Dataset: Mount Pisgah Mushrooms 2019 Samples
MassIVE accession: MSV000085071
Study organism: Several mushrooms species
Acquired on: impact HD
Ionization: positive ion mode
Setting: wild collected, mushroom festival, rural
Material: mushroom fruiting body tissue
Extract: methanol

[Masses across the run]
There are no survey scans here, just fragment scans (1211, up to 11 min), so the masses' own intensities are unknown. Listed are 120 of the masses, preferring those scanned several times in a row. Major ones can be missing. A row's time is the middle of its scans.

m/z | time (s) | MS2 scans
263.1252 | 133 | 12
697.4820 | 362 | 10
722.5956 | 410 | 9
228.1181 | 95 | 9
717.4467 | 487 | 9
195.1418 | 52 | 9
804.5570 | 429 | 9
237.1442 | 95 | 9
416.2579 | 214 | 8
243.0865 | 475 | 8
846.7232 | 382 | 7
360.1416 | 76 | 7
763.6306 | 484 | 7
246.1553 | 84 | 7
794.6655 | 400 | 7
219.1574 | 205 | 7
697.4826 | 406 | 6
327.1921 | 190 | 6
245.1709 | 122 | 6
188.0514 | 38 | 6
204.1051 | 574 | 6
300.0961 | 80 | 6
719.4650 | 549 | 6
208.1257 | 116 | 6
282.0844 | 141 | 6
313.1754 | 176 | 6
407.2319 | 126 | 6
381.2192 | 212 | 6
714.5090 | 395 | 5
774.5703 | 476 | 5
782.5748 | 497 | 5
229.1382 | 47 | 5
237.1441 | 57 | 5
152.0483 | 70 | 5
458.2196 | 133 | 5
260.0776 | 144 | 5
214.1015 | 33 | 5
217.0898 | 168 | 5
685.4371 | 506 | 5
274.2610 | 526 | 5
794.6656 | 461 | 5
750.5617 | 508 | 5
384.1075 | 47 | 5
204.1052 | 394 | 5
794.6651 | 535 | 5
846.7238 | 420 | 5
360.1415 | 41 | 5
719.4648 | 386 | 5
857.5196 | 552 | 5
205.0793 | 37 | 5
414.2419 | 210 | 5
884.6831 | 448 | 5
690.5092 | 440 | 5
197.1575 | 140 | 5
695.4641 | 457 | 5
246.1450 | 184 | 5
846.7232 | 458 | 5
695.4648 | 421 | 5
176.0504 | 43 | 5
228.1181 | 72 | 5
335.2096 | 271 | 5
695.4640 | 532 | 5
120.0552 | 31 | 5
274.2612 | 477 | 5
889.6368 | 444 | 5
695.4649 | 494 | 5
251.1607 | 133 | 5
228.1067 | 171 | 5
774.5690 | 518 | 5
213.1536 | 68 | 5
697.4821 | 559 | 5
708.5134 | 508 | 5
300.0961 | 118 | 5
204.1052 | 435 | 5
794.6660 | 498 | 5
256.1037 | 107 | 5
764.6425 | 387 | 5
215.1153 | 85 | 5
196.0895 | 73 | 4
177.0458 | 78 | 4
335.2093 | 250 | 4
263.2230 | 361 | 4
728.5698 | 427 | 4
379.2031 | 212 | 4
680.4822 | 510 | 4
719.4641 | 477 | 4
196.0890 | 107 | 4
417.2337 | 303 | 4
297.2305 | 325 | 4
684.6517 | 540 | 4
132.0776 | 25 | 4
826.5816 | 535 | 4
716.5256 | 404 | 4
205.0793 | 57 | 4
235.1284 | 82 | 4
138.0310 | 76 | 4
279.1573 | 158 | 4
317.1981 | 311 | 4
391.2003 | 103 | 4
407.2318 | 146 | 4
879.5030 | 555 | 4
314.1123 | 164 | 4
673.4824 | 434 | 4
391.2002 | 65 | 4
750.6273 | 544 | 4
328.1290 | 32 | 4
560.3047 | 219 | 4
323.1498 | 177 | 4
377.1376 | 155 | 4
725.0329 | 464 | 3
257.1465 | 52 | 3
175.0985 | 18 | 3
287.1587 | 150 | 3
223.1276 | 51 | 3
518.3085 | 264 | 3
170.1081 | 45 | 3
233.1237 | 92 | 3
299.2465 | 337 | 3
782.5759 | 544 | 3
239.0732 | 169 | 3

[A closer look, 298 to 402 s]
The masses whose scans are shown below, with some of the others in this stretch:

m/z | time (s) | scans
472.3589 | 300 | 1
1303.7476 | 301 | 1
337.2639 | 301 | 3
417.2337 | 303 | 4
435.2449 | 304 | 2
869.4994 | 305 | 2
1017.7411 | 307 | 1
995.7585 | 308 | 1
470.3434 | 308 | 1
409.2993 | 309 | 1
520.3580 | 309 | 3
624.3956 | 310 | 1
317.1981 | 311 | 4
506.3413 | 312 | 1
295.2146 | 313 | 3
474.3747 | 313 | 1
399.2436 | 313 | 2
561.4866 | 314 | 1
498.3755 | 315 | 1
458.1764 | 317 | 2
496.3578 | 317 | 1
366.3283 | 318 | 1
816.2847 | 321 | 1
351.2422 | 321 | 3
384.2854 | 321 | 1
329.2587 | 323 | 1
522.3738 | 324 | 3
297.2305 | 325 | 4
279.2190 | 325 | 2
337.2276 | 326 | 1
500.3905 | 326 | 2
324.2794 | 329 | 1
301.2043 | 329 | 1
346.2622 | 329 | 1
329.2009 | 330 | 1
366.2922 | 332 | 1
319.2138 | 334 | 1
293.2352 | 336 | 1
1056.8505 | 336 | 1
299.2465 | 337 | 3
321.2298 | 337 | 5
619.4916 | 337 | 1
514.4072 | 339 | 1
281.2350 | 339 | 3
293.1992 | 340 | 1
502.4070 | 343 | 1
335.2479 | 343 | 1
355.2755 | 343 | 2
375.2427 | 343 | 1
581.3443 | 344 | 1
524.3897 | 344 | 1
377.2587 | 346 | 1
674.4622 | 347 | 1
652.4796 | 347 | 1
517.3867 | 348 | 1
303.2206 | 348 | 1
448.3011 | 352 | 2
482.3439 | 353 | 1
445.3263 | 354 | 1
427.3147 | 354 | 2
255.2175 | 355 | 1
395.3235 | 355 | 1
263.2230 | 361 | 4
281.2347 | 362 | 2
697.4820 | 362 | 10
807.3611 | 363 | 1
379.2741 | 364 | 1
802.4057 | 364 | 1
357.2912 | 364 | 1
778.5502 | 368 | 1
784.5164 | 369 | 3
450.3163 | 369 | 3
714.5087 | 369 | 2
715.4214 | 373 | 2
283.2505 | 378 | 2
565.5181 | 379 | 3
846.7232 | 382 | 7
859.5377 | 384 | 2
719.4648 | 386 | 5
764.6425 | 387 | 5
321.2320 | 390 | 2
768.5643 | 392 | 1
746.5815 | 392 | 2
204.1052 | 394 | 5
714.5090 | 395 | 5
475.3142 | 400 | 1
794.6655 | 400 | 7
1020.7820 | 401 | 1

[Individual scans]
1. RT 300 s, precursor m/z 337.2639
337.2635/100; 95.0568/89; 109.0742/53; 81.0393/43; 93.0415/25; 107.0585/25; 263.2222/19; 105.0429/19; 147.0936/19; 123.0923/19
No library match. No confident formula. Low-mass fragments fit 123.0923 C7H11N2+.

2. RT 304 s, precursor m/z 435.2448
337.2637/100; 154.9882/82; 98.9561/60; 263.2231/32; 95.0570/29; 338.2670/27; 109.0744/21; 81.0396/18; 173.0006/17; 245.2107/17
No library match. No confident formula.

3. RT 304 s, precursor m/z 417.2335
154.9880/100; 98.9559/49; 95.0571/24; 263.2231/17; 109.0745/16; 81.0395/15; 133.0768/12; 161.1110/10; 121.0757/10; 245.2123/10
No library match. No confident formula. Low-mass fragments fit 121.0757 C7H9N2+.

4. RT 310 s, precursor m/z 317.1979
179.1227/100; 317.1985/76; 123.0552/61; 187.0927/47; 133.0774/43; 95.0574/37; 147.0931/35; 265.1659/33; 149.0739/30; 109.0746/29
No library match. No confident formula.

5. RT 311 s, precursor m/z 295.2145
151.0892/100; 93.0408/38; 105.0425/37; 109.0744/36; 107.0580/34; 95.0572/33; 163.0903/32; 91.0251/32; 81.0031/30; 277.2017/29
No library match. No confident formula.

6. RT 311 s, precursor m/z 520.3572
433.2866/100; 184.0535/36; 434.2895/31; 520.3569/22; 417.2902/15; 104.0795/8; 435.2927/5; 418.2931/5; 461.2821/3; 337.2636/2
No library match. Candidate ion formulas, none certain: C29H50N3O3S+, score 0.19.

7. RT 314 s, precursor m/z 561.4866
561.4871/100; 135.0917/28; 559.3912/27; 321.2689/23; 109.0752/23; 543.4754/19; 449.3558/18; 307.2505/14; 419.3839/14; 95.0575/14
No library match. No confident formula. Mass differences fit H2O to 543.4754. Low-mass fragments fit 135.0917 C8H11N2+, 109.0752 C6H9N2+.

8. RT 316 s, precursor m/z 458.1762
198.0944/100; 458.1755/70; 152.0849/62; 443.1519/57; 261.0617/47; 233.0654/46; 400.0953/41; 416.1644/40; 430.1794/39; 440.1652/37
Formula only (level 4): C21H21F2N7O3, [M+H]+.
Peak formulas, by exact mass: 198.0944 = C7H14F2NO3+; 261.0617 = C9H7N7O3+•; 400.0953 = C17H12F2N7O3+ (loss of C4H10); 416.1644 = C19H20F2N7O2+ (loss of C2H2O); 430.1794 = C20H22F2N7O2+ (loss of CO); 440.1652 = C21H20F2N7O2+ (loss of H2O); 443.1519 = C20H19F2N7O3+•; 458.1755 = precursor

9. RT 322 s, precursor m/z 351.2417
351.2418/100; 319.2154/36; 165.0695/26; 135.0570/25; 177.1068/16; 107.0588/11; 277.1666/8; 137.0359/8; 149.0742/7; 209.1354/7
Ion formula probably C23H31N2O+. This scan alone may not settle the call.

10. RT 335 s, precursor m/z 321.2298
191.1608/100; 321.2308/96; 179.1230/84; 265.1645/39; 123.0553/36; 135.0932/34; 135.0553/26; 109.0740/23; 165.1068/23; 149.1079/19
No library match. No confident formula. Low-mass fragments fit 123.0553 C6H7N2O+.

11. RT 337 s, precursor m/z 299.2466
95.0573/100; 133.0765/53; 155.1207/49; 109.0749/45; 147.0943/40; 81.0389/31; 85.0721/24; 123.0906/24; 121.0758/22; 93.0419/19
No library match. No confident formula. Low-mass fragments fit 121.0758 C7H9N2+.

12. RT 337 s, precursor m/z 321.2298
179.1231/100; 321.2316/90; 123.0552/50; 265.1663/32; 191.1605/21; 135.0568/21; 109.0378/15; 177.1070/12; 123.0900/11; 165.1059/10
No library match. No confident formula. Mass differences fit C4H8 to 265.1663.

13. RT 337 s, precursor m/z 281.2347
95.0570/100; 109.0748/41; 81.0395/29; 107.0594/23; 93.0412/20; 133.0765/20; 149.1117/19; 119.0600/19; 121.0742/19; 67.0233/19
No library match. No confident formula.

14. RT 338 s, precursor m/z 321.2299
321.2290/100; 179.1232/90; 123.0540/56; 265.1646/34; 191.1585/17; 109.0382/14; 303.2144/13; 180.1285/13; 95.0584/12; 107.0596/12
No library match. No confident formula. Low-mass fragments fit 107.0596 C6H7N2+.

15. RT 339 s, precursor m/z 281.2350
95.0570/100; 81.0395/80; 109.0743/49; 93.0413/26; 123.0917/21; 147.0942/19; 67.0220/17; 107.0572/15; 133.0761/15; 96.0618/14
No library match. No confident formula. Low-mass fragments fit 123.0917 C7H11N2+.

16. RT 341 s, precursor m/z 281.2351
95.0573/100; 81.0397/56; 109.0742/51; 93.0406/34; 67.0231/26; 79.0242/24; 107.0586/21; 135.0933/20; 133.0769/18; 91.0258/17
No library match. No confident formula.

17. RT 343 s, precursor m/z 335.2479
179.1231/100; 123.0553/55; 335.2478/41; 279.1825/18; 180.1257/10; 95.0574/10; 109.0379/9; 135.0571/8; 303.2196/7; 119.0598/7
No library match. No confident formula. Low-mass fragments fit 123.0553 C6H7N2O+, 119.0598 C7H7N2+.

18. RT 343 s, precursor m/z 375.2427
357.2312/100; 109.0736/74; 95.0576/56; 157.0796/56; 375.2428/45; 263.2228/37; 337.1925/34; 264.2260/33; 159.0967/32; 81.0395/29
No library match. No confident formula. Mass differences fit H2O to 357.2312.

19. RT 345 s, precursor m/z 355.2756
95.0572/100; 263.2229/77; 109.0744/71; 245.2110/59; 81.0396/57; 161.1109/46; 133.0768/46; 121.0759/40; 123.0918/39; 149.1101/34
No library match. No confident formula. Low-mass fragments fit 123.0918 C7H11N2+, 121.0759 C7H9N2+.

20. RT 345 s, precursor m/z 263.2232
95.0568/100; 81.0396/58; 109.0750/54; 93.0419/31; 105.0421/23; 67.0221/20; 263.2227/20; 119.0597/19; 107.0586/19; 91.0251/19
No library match. No confident formula. Low-mass fragments fit 119.0597 C7H7N2+.

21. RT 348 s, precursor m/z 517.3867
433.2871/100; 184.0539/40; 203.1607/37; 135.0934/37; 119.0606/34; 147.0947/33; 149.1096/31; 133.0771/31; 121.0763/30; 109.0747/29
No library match. No confident formula. Low-mass fragments fit 121.0763 C7H9N2+, 119.0606 C7H7N2+.

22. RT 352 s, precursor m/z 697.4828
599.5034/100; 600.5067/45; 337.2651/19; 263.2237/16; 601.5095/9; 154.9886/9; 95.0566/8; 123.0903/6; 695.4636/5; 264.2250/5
Likely formula C39H69O8P ([M+H]+, ion C39H70O8P+). Estimated probability 0.93. Likely class: Glycerophospholipids.
Peak formulas, by exact mass: 154.9886 = C6H4O3P+; 599.5034 = C39H67O4+ (loss of H3PO4)

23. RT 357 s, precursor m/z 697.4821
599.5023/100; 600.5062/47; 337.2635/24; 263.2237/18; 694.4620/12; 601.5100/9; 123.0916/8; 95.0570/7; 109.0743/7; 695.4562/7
Likely formula C39H69O8P ([M+H]+, ion C39H70O8P+).

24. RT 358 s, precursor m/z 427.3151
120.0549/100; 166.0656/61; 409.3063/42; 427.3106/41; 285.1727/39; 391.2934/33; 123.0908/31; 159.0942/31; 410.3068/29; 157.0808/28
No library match. No confident formula. Mass differences fit 2 H2O to 391.2934. Low-mass fragments fit 123.0908 C7H11N2+, 120.0549 C6H6N3+.

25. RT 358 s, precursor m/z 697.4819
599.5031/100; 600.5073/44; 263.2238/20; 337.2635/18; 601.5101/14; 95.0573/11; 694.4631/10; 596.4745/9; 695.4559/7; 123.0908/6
Likely formula C39H69O8P ([M+H]+, ion C39H70O8P+).

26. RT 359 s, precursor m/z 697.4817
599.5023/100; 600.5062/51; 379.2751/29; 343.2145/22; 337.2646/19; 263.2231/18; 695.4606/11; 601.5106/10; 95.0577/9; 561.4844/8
Likely formula C39H69O8P ([M+H]+, ion C39H70O8P+). Estimated probability 0.93. Likely class: Glycerophospholipids. This scan alone may not settle the call.
Peak formulas, by exact mass: 263.2231 = C14H31O4+; 599.5023 = C39H67O4+ (loss of H3PO4)

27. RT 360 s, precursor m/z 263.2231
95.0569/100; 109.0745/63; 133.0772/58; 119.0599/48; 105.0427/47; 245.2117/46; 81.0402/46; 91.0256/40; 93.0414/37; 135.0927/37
Ion formula probably C14H31O4+. Possibly formed in the source. Some main peaks are unassigned, so the spectrum may be mixed.

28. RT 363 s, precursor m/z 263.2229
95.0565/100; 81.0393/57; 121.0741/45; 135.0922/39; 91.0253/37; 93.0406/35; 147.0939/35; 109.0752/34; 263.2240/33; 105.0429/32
Ion formula probably C14H31O4+. Possibly formed in the source. Some main peaks are unassigned, so the spectrum may be mixed.

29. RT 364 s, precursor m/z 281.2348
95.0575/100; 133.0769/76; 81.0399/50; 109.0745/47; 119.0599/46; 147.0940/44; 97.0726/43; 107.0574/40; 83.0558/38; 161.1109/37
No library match. No confident formula.

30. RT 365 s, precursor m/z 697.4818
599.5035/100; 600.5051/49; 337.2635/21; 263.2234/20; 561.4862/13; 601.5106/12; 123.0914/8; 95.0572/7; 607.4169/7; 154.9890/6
Likely formula C39H69O8P ([M+H]+, ion C39H70O8P+). Estimated probability 0.92. Likely class: Glycerophospholipids.
Peak formulas, by exact mass: 154.9890 = C6H4O3P+; 561.4862 = C36H65O4+; 599.5035 = C39H67O4+ (loss of H3PO4)

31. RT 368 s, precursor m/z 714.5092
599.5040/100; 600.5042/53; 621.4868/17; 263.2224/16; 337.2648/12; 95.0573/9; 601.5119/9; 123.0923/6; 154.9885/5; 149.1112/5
Ion formula probably C39H73NO8P+. Estimated probability 0.78.
Peak formulas, by exact mass: 154.9885 = C6H4O3P+; 263.2224 = C14H31O4+; 621.4868 = C34H70O7P+ (loss of C5H3NO)

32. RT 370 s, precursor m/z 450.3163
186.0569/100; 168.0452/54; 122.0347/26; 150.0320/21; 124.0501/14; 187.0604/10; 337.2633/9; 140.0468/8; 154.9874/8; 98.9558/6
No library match. No confident formula. Low-mass fragments fit 124.0501 C5H6N3O+, 122.0347 C5H4N3O+.

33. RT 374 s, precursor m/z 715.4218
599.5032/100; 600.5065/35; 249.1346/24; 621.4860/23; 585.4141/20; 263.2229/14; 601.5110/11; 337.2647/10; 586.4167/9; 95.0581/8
Ion formula probably C37H64O11P+. This ion alone may not settle the call. Some main peaks are unassigned, so the spectrum may be mixed.

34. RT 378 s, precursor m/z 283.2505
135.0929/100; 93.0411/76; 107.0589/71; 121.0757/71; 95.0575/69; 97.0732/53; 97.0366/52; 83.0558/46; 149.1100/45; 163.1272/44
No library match. No confident formula.

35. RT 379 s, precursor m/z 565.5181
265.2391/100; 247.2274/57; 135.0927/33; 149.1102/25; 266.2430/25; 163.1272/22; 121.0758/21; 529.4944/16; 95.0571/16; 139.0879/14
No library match. No confident formula. Mass differences fit 2 H2O to 529.4944. Low-mass fragments fit 121.0758 C7H9N2+.

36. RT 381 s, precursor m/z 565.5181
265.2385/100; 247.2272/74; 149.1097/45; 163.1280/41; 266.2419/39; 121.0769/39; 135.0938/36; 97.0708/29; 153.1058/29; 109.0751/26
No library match. No confident formula. Low-mass fragments fit 109.0751 C6H9N2+.

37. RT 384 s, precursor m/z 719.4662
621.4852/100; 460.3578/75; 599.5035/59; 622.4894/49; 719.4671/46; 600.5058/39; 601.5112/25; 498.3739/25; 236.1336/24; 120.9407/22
A weak lead: PA 36:4, C39H69O8P, [M+Na]+. Estimated probability 0.53.
Peak formulas, by exact mass: 599.5035 = C37H68NaO4+; 621.4852 = C39H66NaO4+ (loss of H3PO4); 719.4671 = precursor

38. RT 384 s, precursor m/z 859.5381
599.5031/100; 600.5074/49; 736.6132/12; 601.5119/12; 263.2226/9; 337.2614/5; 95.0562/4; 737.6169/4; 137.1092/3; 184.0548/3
Ion formula probably C45H80O13P+. This scan alone may not settle the call. Estimated probability 0.66.
Peak formulas, by exact mass: 263.2226 = C14H31O4+; 599.5031 = C39H67O4+

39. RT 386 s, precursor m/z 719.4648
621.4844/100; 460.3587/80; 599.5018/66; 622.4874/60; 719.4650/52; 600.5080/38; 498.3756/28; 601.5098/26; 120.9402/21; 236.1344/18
A weak lead: PA 36:4, C39H69O8P, [M+Na]+.

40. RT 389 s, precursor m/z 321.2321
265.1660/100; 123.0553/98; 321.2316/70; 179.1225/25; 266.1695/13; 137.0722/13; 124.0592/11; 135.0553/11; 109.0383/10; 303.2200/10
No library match. No confident formula. Mass differences fit H2O to 303.2200.

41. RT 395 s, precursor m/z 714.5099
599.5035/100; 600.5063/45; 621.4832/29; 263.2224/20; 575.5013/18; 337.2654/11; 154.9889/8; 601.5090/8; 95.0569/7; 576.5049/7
Ion formula probably C39H73NO8P+. Estimated probability 0.78.
Peak formulas, by exact mass: 154.9889 = C6H4O3P+; 263.2224 = C14H31O4+; 575.5013 = C37H67O4+; 621.4832 = C34H70O7P+ (loss of C5H3NO)

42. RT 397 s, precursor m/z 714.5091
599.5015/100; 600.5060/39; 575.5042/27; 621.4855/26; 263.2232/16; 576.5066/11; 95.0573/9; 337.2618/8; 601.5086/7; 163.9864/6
Ion formula probably C39H73NO8P+. Estimated probability 0.78.
Peak formulas, by exact mass: 263.2232 = C17H29NO+•; 575.5042 = C37H67O4+; 621.4855 = C34H70O7P+ (loss of C5H3NO)

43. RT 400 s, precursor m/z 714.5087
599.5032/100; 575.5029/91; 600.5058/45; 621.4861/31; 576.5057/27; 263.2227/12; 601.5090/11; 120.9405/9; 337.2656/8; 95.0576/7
Ion formula probably C39H73NO8P+. Estimated probability 0.78.
Peak formulas, by exact mass: 263.2227 = C14H31O4+; 575.5029 = C37H67O4+; 621.4861 = C34H70O7P+ (loss of C5H3NO)

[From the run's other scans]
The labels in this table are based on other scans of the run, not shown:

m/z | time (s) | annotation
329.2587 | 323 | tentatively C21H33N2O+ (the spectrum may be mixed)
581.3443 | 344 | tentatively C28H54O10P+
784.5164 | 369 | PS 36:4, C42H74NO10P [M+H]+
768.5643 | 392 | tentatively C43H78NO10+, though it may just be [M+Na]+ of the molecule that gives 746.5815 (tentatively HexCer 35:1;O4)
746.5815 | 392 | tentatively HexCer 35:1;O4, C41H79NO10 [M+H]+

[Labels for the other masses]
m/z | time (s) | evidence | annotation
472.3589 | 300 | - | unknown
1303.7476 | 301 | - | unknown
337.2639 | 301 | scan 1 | unknown
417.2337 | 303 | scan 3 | unknown
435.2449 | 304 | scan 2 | unknown
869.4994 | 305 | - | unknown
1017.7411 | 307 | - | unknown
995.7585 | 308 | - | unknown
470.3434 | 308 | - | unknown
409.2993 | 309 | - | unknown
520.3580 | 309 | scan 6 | unknown
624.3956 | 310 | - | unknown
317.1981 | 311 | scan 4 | unknown
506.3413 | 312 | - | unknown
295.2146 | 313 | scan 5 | unknown
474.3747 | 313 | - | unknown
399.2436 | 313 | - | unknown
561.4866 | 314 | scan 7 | unknown
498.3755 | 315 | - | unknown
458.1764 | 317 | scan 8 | probably C21H21F2N7O3 [M+H]+
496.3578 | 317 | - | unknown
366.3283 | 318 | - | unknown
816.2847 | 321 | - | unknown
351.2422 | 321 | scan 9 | tentatively C23H31N2O+
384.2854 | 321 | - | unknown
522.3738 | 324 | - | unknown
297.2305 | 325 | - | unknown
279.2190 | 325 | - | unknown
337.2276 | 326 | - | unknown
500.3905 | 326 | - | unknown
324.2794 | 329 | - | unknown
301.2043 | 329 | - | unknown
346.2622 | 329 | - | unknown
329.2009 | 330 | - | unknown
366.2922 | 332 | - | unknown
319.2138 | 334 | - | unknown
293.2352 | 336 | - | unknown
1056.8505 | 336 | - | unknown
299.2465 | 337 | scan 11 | unknown
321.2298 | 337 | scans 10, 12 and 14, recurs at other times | unknown (perhaps background, or a peak's tail)
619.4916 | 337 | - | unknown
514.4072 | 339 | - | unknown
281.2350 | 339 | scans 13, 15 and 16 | unknown
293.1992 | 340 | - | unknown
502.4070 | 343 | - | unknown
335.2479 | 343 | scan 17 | unknown
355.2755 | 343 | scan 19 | unknown
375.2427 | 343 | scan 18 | unknown
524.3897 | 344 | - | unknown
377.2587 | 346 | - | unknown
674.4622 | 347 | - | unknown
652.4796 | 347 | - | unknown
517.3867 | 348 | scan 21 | unknown
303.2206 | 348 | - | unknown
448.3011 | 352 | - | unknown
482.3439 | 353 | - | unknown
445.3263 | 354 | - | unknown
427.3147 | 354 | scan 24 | unknown
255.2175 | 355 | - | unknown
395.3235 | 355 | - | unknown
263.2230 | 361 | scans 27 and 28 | tentatively C14H31O4+ (the spectrum may be mixed)
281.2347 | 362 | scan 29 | unknown
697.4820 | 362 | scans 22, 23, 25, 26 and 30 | probably C39H69O8P [M+H]+
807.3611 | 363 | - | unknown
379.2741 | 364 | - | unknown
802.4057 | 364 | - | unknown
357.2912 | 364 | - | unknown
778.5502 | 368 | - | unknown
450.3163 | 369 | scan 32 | unknown
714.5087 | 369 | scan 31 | tentatively C39H73NO8P+
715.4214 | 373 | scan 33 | tentatively C37H64O11P+ (the spectrum may be mixed)
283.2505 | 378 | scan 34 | unknown
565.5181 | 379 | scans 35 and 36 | unknown
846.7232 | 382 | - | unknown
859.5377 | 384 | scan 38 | tentatively C45H80O13P+
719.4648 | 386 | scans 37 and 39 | tentatively PA 36:4, C39H69O8P [M+Na]+
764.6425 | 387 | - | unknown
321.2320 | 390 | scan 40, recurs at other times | unknown (perhaps background, or a peak's tail)
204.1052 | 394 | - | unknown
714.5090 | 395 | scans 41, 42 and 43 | tentatively C39H73NO8P+
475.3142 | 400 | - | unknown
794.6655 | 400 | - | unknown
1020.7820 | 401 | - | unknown